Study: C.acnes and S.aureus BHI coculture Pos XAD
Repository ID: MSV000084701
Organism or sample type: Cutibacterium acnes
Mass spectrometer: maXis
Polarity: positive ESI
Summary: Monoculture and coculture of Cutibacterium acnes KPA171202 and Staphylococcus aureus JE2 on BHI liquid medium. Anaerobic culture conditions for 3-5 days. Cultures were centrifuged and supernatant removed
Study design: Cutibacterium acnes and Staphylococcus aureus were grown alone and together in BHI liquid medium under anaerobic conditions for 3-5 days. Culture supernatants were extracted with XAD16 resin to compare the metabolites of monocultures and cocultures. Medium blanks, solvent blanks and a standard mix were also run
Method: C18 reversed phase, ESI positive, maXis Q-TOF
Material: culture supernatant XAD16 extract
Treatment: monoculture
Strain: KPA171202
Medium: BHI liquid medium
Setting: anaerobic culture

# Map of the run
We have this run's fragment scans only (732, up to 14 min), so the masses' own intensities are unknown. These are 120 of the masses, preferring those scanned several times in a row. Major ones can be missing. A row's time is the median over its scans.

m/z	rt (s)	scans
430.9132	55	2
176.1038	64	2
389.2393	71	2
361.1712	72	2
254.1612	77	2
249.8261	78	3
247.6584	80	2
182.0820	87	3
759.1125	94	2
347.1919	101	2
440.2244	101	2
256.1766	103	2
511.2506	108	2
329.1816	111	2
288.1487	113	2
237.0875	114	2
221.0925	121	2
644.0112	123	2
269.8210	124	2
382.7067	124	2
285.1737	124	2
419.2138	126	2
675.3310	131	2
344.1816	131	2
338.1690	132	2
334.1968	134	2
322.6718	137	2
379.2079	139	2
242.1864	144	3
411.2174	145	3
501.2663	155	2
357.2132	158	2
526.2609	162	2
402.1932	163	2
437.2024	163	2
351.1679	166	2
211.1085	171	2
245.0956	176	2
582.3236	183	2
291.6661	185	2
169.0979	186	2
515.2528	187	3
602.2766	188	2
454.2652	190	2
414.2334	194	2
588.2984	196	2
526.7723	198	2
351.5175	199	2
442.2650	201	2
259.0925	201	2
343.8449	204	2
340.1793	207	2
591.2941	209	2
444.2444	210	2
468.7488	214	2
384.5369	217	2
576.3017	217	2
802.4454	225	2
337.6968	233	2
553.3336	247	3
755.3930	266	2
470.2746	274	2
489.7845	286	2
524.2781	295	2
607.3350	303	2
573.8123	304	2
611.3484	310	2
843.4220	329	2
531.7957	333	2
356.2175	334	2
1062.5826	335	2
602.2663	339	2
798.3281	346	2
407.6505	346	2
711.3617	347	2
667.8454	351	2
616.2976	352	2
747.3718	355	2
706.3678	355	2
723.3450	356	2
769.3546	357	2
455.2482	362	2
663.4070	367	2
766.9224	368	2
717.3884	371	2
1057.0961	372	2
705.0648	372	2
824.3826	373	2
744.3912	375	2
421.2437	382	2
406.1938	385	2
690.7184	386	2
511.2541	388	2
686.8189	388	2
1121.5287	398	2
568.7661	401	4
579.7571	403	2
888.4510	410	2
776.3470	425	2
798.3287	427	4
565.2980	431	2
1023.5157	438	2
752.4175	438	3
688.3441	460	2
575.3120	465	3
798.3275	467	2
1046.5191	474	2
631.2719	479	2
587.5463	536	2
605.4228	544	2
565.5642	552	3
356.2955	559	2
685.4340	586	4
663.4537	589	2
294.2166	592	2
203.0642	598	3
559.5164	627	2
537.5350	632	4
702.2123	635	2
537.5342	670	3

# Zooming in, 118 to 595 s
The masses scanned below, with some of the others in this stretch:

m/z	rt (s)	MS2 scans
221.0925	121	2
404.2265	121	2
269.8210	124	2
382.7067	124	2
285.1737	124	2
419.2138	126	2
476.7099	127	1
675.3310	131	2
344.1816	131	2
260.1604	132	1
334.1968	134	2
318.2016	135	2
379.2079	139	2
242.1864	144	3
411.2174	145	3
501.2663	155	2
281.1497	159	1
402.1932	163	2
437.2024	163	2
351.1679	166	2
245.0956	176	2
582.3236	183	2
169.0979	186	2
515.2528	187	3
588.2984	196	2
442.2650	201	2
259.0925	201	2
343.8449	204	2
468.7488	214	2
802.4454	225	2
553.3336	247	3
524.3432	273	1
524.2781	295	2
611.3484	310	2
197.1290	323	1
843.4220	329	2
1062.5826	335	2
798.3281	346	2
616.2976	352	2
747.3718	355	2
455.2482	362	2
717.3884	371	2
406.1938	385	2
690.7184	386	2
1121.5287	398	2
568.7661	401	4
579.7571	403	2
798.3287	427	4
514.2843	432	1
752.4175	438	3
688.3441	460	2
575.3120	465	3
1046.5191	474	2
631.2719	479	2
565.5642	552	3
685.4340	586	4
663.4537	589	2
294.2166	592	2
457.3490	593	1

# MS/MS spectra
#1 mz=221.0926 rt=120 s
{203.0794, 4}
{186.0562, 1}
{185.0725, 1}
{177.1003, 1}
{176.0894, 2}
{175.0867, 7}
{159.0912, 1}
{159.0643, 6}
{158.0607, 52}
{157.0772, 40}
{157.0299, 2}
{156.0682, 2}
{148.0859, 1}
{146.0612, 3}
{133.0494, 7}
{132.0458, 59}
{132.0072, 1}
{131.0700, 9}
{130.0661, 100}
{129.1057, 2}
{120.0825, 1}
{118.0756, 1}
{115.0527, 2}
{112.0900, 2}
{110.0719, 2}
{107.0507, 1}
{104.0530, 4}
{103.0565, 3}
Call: Tentative composition C11H13N2O3+. A better scan would help confirm this.

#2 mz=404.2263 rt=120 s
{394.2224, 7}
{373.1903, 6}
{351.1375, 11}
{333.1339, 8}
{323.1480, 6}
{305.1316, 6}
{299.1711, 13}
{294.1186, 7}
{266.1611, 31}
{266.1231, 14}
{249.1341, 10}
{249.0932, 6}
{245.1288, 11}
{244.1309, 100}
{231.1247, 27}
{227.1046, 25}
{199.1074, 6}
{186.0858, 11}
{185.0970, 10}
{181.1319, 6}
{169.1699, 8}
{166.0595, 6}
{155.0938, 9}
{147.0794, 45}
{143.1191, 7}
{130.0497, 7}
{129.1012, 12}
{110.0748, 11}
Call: Low-mass fragments fit 169.1699 C10H21N2+, 130.0497 C5H8NO3+.

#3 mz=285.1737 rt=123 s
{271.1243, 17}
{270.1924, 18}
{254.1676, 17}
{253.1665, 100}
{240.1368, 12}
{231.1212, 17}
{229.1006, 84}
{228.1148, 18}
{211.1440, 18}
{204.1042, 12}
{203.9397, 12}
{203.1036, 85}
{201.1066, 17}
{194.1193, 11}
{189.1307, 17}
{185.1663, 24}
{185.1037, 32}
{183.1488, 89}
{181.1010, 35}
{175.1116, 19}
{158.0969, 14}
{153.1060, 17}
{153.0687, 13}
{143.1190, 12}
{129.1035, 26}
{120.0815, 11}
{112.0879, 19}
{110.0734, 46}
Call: No annotation.

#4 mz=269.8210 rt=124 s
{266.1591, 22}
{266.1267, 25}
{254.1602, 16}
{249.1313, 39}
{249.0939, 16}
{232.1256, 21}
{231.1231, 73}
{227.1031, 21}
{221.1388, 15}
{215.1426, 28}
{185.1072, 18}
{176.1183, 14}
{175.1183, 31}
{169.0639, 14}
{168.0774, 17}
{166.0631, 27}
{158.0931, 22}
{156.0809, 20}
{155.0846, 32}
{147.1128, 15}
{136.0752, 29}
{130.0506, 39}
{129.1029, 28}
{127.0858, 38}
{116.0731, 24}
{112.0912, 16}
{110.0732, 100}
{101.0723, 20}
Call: No confident match or formula.

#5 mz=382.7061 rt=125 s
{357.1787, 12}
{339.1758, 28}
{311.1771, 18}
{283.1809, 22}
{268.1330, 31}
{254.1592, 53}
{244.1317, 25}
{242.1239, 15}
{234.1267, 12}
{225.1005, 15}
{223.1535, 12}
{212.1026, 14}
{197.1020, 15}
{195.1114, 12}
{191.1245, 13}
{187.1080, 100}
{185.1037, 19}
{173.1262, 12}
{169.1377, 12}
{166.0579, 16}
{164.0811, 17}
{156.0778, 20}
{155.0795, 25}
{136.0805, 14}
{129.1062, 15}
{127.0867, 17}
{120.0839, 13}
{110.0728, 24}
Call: Low-mass fragments fit 127.0867 C6H11N2O+.

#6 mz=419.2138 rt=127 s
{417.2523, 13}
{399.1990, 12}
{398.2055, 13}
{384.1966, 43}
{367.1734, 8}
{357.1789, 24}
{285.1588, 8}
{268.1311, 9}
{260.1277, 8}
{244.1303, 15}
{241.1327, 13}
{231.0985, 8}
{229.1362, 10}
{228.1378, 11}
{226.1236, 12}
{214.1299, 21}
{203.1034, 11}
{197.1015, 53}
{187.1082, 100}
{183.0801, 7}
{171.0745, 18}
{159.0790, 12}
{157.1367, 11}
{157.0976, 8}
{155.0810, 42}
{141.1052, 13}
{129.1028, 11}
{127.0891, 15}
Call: Low-mass fragments fit 129.1028 C6H13N2O+.

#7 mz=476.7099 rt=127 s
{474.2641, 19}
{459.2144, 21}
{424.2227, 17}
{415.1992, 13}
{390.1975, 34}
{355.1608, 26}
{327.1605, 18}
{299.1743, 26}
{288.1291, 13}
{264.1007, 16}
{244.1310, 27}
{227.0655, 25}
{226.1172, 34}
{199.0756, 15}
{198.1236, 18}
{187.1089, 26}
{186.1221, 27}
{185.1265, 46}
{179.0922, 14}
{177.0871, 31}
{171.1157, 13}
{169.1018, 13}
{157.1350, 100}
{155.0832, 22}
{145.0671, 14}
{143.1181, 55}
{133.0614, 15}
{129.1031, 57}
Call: Low-mass fragments fit 171.1157 C13H15+, 143.1181 C7H15N2O+.

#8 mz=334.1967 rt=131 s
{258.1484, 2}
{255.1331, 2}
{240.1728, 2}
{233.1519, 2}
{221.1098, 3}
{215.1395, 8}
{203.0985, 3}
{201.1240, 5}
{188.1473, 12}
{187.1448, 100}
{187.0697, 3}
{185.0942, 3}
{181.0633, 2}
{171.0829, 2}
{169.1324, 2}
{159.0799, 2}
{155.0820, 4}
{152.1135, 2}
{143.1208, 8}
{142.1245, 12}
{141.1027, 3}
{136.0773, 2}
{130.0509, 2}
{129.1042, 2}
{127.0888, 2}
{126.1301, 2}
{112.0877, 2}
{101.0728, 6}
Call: Ion formula C14H28N3O6+; adduct and structure open. A better scan would help confirm this.

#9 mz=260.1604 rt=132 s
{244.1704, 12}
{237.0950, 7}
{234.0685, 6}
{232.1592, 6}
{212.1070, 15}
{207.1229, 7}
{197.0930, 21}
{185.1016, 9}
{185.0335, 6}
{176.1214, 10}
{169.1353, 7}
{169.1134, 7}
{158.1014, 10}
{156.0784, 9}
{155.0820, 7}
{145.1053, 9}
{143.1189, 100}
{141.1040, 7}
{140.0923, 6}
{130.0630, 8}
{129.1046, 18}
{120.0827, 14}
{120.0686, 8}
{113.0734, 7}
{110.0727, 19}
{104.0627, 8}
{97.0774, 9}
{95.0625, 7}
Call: Tentative composition C11H22N3O4+. A better scan would help confirm this.

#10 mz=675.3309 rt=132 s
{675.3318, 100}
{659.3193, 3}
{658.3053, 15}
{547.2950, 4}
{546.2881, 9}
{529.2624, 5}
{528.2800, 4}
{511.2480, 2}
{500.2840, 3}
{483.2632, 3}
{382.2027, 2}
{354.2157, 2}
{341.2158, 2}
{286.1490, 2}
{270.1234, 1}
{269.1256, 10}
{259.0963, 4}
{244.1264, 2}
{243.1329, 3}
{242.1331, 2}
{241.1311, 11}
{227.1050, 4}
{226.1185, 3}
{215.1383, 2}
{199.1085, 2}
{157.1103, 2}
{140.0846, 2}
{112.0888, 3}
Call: Likely formula C27H46N8O12 ([M+H]+, ion C27H47N8O12+).
Candidates for C27H46N8O12 [M+H]+, with the chance of each:
- CC(C)CC(NC(=O)C(CCC(=O)O)NC(=O)C(N)CCCN=C(N)N)C(=O)NC(CCC(=O)O)C(=O)NC(CCC(=O)O)C(=O)O 16%
- CCC(C)C(NC(=O)C(CCC(=O)O)NC(=O)C(N)CCCNC(=N)N)C(=O)NC(CCC(=O)O)C(=O)NC(CCC(=O)O)C(=O)O (in silico) 5%
- none of these 79%
Peak formulas, by exact mass:
- m/z 675.3318 precursor
- m/z 658.3053 C27H44N7O12+ loss of NH3
- m/z 382.2027 C12H28N7O7+
- m/z 354.2157 C21H28N3O2+
- m/z 270.1234 C15H16N3O2+
- m/z 269.1256 C12H13N8+
- m/z 244.1264 C8H16N6O3+•
- m/z 227.1050 C15H15O2+
- m/z 226.1185 C10H16N3O3+
- m/z 215.1383 C10H19N2O3+
- m/z 199.1085 C12H13N3+•

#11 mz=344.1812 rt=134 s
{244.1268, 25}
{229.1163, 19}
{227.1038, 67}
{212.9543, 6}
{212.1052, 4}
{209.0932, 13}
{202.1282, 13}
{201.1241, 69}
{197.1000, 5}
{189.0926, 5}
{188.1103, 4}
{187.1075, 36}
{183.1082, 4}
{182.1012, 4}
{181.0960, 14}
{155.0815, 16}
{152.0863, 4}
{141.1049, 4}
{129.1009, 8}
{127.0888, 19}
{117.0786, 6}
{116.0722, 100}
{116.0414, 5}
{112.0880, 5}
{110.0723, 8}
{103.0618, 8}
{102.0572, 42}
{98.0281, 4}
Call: Tentative composition C15H26N3O6+.
Peak formulas, by exact mass:
- m/z 244.1268 C10H18N3O4+
- m/z 229.1163 C10H17N2O4+
- m/z 227.1038 C13H13N3O+•
- m/z 212.1052 C14H14NO+
- m/z 209.0932 C13H11N3+•
- m/z 201.1241 C12H15N3+•
- m/z 187.1075 C8H15N2O3+
- m/z 181.0960 C9H13N2O2+
- m/z 155.0815 C7H11N2O2+
- m/z 129.1009 C6H13N2O+

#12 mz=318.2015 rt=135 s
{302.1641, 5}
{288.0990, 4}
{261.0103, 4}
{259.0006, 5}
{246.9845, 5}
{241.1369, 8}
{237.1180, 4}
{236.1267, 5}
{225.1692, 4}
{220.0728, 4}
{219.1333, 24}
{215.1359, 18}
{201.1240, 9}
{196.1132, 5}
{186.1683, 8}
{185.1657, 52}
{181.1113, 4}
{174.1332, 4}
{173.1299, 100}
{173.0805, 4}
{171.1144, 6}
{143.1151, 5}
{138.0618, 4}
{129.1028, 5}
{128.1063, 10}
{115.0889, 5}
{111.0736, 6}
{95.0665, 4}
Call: Tentative composition C14H28N3O5+.

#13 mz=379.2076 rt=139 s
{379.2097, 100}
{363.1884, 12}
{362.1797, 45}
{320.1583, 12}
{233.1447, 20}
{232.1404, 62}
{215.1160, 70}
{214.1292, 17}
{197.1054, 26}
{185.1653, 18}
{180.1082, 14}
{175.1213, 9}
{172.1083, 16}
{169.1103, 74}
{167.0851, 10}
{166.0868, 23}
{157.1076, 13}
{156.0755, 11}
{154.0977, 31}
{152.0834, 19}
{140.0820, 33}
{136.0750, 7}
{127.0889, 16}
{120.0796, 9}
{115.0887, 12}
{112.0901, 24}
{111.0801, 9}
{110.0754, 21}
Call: Ion formula C17H27N6O4+; adduct and structure open. Likely class: Polypeptides.
Peak formulas, by exact mass:
- m/z 379.2097 precursor
- m/z 363.1884 C17H25N5O4+•
- m/z 362.1797 C17H24N5O4+ loss of NH3
- m/z 320.1583 C16H22N3O4+ loss of CH5N3
- m/z 232.1404 C8H18N5O3+
- m/z 214.1292 C8H16N5O2+
- m/z 197.1054 C13H13N2+
- m/z 185.1653 C10H21N2O+
- m/z 175.1213 C11H15N2+
- m/z 172.1083 C7H14N3O2+
- m/z 167.0851 C13H11+
- m/z 157.1076 C6H13N4O+
- m/z 156.0755 C6H10N3O2+
- m/z 154.0977 C7H12N3O+
- m/z 152.0834 C9H12O2+•
- m/z 140.0820 C6H10N3O+
- m/z 136.0750 C8H10NO+
- m/z 120.0796 C8H10N+

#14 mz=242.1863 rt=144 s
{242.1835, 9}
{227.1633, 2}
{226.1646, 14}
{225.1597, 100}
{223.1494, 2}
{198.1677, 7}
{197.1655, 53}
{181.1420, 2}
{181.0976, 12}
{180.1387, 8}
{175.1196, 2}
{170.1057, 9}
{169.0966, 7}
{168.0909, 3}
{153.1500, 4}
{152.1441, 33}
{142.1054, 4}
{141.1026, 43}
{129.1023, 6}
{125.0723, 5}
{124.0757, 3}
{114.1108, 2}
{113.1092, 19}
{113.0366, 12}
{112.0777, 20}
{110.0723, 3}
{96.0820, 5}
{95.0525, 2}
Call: Ion formula C12H24N3O2+; adduct and structure open. A better scan would help confirm this.

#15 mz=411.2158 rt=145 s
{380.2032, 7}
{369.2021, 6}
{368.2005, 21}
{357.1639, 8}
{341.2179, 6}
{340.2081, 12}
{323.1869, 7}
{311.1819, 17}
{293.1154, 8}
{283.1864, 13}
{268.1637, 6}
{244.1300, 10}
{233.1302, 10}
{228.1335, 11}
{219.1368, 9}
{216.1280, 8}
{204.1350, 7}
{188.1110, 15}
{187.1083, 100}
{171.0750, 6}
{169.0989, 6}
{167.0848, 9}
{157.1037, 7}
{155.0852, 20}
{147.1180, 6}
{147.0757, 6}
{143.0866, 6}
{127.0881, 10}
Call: Low-mass fragments fit 155.0852 C12H11+, 147.0757 C5H11N2O3+.

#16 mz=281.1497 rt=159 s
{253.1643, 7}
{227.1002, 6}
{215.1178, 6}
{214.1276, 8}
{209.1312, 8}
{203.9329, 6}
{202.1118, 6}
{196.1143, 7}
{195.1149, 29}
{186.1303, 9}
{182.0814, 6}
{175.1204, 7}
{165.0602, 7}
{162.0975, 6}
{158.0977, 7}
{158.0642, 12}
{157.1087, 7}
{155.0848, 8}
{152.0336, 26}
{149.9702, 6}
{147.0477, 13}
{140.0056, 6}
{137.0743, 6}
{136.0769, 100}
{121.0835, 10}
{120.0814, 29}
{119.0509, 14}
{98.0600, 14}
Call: Tentative composition C14H21N2O4+.

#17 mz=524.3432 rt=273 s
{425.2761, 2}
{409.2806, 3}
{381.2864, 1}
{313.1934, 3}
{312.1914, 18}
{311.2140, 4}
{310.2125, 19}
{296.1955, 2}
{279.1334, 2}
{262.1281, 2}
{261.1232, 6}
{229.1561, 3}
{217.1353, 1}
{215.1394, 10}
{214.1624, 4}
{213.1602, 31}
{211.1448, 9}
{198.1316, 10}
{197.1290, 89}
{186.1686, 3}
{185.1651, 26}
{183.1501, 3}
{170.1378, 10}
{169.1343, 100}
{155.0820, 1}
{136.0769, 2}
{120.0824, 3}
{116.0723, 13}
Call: Likely formula C26H45N5O6 ([M+H]+, ion C26H46N5O6+). Likely class: Polypeptides.
Candidates for C26H45N5O6 [M+H]+, with the chance of each:
- CC(C)CC(NC(=O)C(N)C(C)C)C(=O)N1CCCC1C(=O)NC(C(=O)N1CCCC1C(=O)O)C(C)C 45%
- CCC(C)C(NC(=O)C(N)C(C)C)C(=O)N1CCCC1C(=O)NC(C(=O)N1CCCC1C(=O)O)C(C)C (in silico) 5%
- none of these 50%
Peak formulas, by exact mass:
- m/z 312.1914 C15H26N3O4+
- m/z 310.2125 C16H28N3O3+
- m/z 261.1232 C14H17N2O3+
- m/z 215.1394 C10H19N2O3+
- m/z 213.1602 C11H21N2O2+
- m/z 197.1290 C10H17N2O2+
- m/z 185.1651 C10H21N2O+

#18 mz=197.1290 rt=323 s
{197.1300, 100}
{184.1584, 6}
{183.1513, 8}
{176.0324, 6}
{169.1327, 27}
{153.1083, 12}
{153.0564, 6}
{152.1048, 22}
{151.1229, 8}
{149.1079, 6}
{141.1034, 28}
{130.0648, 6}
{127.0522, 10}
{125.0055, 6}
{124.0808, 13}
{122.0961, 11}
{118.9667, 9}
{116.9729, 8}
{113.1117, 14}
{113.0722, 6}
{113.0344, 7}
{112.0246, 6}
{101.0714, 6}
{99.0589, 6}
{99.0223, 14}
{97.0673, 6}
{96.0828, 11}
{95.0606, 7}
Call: Losses from the precursor: CH2O2 to 151.1229, C2H5NO2 to 122.0961. Low-mass fragments fit 151.1229 C9H15N2+, 122.0961 C8H12N+, 101.0714 C4H9N2O+, 95.0606 C5H7N2+.

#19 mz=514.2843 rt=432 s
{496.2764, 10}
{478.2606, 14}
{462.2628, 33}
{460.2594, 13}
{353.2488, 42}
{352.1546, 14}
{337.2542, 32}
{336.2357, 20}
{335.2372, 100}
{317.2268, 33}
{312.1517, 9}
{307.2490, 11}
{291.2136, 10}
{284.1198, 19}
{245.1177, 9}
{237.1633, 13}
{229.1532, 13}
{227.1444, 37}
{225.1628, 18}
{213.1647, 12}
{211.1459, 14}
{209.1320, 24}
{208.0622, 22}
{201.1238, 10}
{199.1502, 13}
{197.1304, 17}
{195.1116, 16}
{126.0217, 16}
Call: [M+H]+ of C26H43NO7S; a weak lead is 7-oxo-taurodeoxycholate, CC(CCC(=O)NCCS(=O)(=O)O)C1CCC2C3C(=O)CC4CC(O)CCC4(C)C3CC(O)C12C or something close to it. Likely class: Steroids and steroid derivatives.
Candidates for C26H43NO7S [M+H]+, with the chance of each:
- 7-oxo-taurodeoxycholate, CC(CCC(=O)NCCS(=O)(=O)O)C1CCC2C3C(=O)CC4CC(O)CCC4(C)C3CC(O)C12C 24%
- CC(CCC(=O)NCCS(=O)(=O)O)C1CCC23C4C(CC(O)C12C)C1(C)CCC(O)CC1CC43O 7%
- CC(CCC(=O)NCCS(=O)(=O)O)C1CCC2C3C(=O)C(O)C4CC(O)CCC4(C)C3CCC12C (in silico) 3%
- none of these 66%
Peak formulas, by exact mass:
- m/z 478.2606 C26H40NO5S+ loss of 2 H2O
- m/z 353.2488 C21H37O2S+
- m/z 352.1546 C18H26NO4S+
- m/z 337.2542 C21H37OS+
- m/z 307.2490 C19H33NO2+•
- m/z 291.2136 C19H31S+
- m/z 245.1177 C15H17O3+
- m/z 237.1633 C18H21+
- m/z 227.1444 C13H23OS+
- m/z 225.1628 C17H21+
- m/z 209.1320 C16H17+
- m/z 208.0622 C7H14NO4S+
- m/z 199.1502 C12H23S+
- m/z 126.0217 C2H8NO3S+

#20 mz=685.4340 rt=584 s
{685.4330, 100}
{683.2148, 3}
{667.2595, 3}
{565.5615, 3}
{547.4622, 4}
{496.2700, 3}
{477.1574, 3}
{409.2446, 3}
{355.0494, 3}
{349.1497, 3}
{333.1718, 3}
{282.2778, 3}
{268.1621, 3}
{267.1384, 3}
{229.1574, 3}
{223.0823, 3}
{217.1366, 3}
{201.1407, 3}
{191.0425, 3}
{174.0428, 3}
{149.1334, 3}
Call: Ion formula C42H63NaO4P+; adduct and structure open. Another ion of the same compound would help confirm this.

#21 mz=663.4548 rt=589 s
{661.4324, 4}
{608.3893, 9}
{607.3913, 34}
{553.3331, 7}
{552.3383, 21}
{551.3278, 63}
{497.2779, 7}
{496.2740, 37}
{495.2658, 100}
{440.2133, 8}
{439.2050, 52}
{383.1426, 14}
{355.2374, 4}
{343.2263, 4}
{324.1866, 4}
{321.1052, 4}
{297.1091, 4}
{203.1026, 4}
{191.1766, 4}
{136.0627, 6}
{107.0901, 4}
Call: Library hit: Tris(2,4-di-tert-butylphenyl)phosphate; C42H63O4P; [M+H]+; C(C)(C)(C)c1cc(C(C)(C)C)ccc1OP(=O)(Oc1ccc(C(C)(C)C)cc1C(C)(C)C)Oc1ccc(C(C)(C)C)cc1C(C)(C)C. Class: Organic acids and derivatives / Organic phosphoric acids and derivatives.
Peak formulas, by exact mass:
- m/z 607.3913 C38H56O4P+ loss of C4H8
- m/z 551.3278 C34H48O4P+
- m/z 496.2740 C30H41O4P+•
- m/z 495.2658 C30H40O4P+

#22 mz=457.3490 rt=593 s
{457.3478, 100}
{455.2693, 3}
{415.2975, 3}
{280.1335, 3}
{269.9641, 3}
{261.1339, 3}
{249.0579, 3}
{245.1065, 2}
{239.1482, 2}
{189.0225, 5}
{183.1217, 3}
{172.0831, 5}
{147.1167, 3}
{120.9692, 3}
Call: Tentative composition C24H50NaO6+. Another ion of the same compound would help confirm this.

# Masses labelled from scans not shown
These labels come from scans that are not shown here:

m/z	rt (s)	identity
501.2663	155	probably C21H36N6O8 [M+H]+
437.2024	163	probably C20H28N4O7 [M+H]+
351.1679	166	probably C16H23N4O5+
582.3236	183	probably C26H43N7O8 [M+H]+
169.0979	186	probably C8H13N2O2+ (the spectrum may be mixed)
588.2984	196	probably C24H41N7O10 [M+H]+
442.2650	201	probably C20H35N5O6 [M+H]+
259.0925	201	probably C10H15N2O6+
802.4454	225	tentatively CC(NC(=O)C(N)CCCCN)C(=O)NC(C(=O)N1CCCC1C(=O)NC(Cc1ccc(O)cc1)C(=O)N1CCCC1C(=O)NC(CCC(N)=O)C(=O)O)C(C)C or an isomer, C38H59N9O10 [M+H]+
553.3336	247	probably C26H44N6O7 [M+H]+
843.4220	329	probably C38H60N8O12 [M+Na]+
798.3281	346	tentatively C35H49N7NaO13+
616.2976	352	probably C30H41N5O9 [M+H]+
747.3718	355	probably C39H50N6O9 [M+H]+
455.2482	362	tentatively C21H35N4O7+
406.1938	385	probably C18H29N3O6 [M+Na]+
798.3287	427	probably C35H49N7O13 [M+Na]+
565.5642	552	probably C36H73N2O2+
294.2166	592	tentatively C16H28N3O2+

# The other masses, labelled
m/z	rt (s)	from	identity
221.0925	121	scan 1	tentatively C11H13N2O3+
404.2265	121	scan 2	unassigned
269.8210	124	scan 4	unassigned
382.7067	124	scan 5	unassigned
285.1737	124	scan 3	unassigned
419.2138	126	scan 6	unassigned
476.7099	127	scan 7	unassigned
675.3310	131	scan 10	probably C27H46N8O12 [M+H]+
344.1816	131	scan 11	tentatively C15H26N3O6+
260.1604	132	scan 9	tentatively C11H22N3O4+
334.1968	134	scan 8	probably C14H28N3O6+
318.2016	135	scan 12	tentatively C14H28N3O5+
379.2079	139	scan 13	C17H27N6O4+
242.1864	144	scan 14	probably C12H24N3O2+
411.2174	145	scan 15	unassigned
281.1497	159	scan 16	tentatively C14H21N2O4+
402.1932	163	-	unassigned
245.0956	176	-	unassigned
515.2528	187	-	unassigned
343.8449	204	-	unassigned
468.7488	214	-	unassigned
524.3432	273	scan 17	probably C26H45N5O6 [M+H]+
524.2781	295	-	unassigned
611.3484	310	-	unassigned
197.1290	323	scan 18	unassigned
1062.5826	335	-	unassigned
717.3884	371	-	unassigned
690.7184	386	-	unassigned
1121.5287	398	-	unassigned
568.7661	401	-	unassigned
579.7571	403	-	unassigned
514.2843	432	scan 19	tentatively 7-oxo-taurodeoxycholate or an isomer, C26H43NO7S [M+H]+
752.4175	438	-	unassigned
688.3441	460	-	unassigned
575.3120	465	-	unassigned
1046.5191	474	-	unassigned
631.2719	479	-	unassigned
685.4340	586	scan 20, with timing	probably [M+Na]+ of the molecule that gives 663.4537 (putatively Tris(2,4-di-tert-butylphenyl)phosphate), usually a lab contaminant
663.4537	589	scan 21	putatively Tris(2,4-di-tert-butylphenyl)phosphate, C42H63O4P [M+H]+, usually a lab contaminant
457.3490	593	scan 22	tentatively C24H50NaO6+

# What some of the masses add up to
- At 589 s, 2 masses probably come from one molecule, putatively Tris(2,4-di-tert-butylphenyl)phosphate (C42H63O4P), usually a lab contaminant: 663.4537 [M+H]+ and 685.4340 [M+Na]+.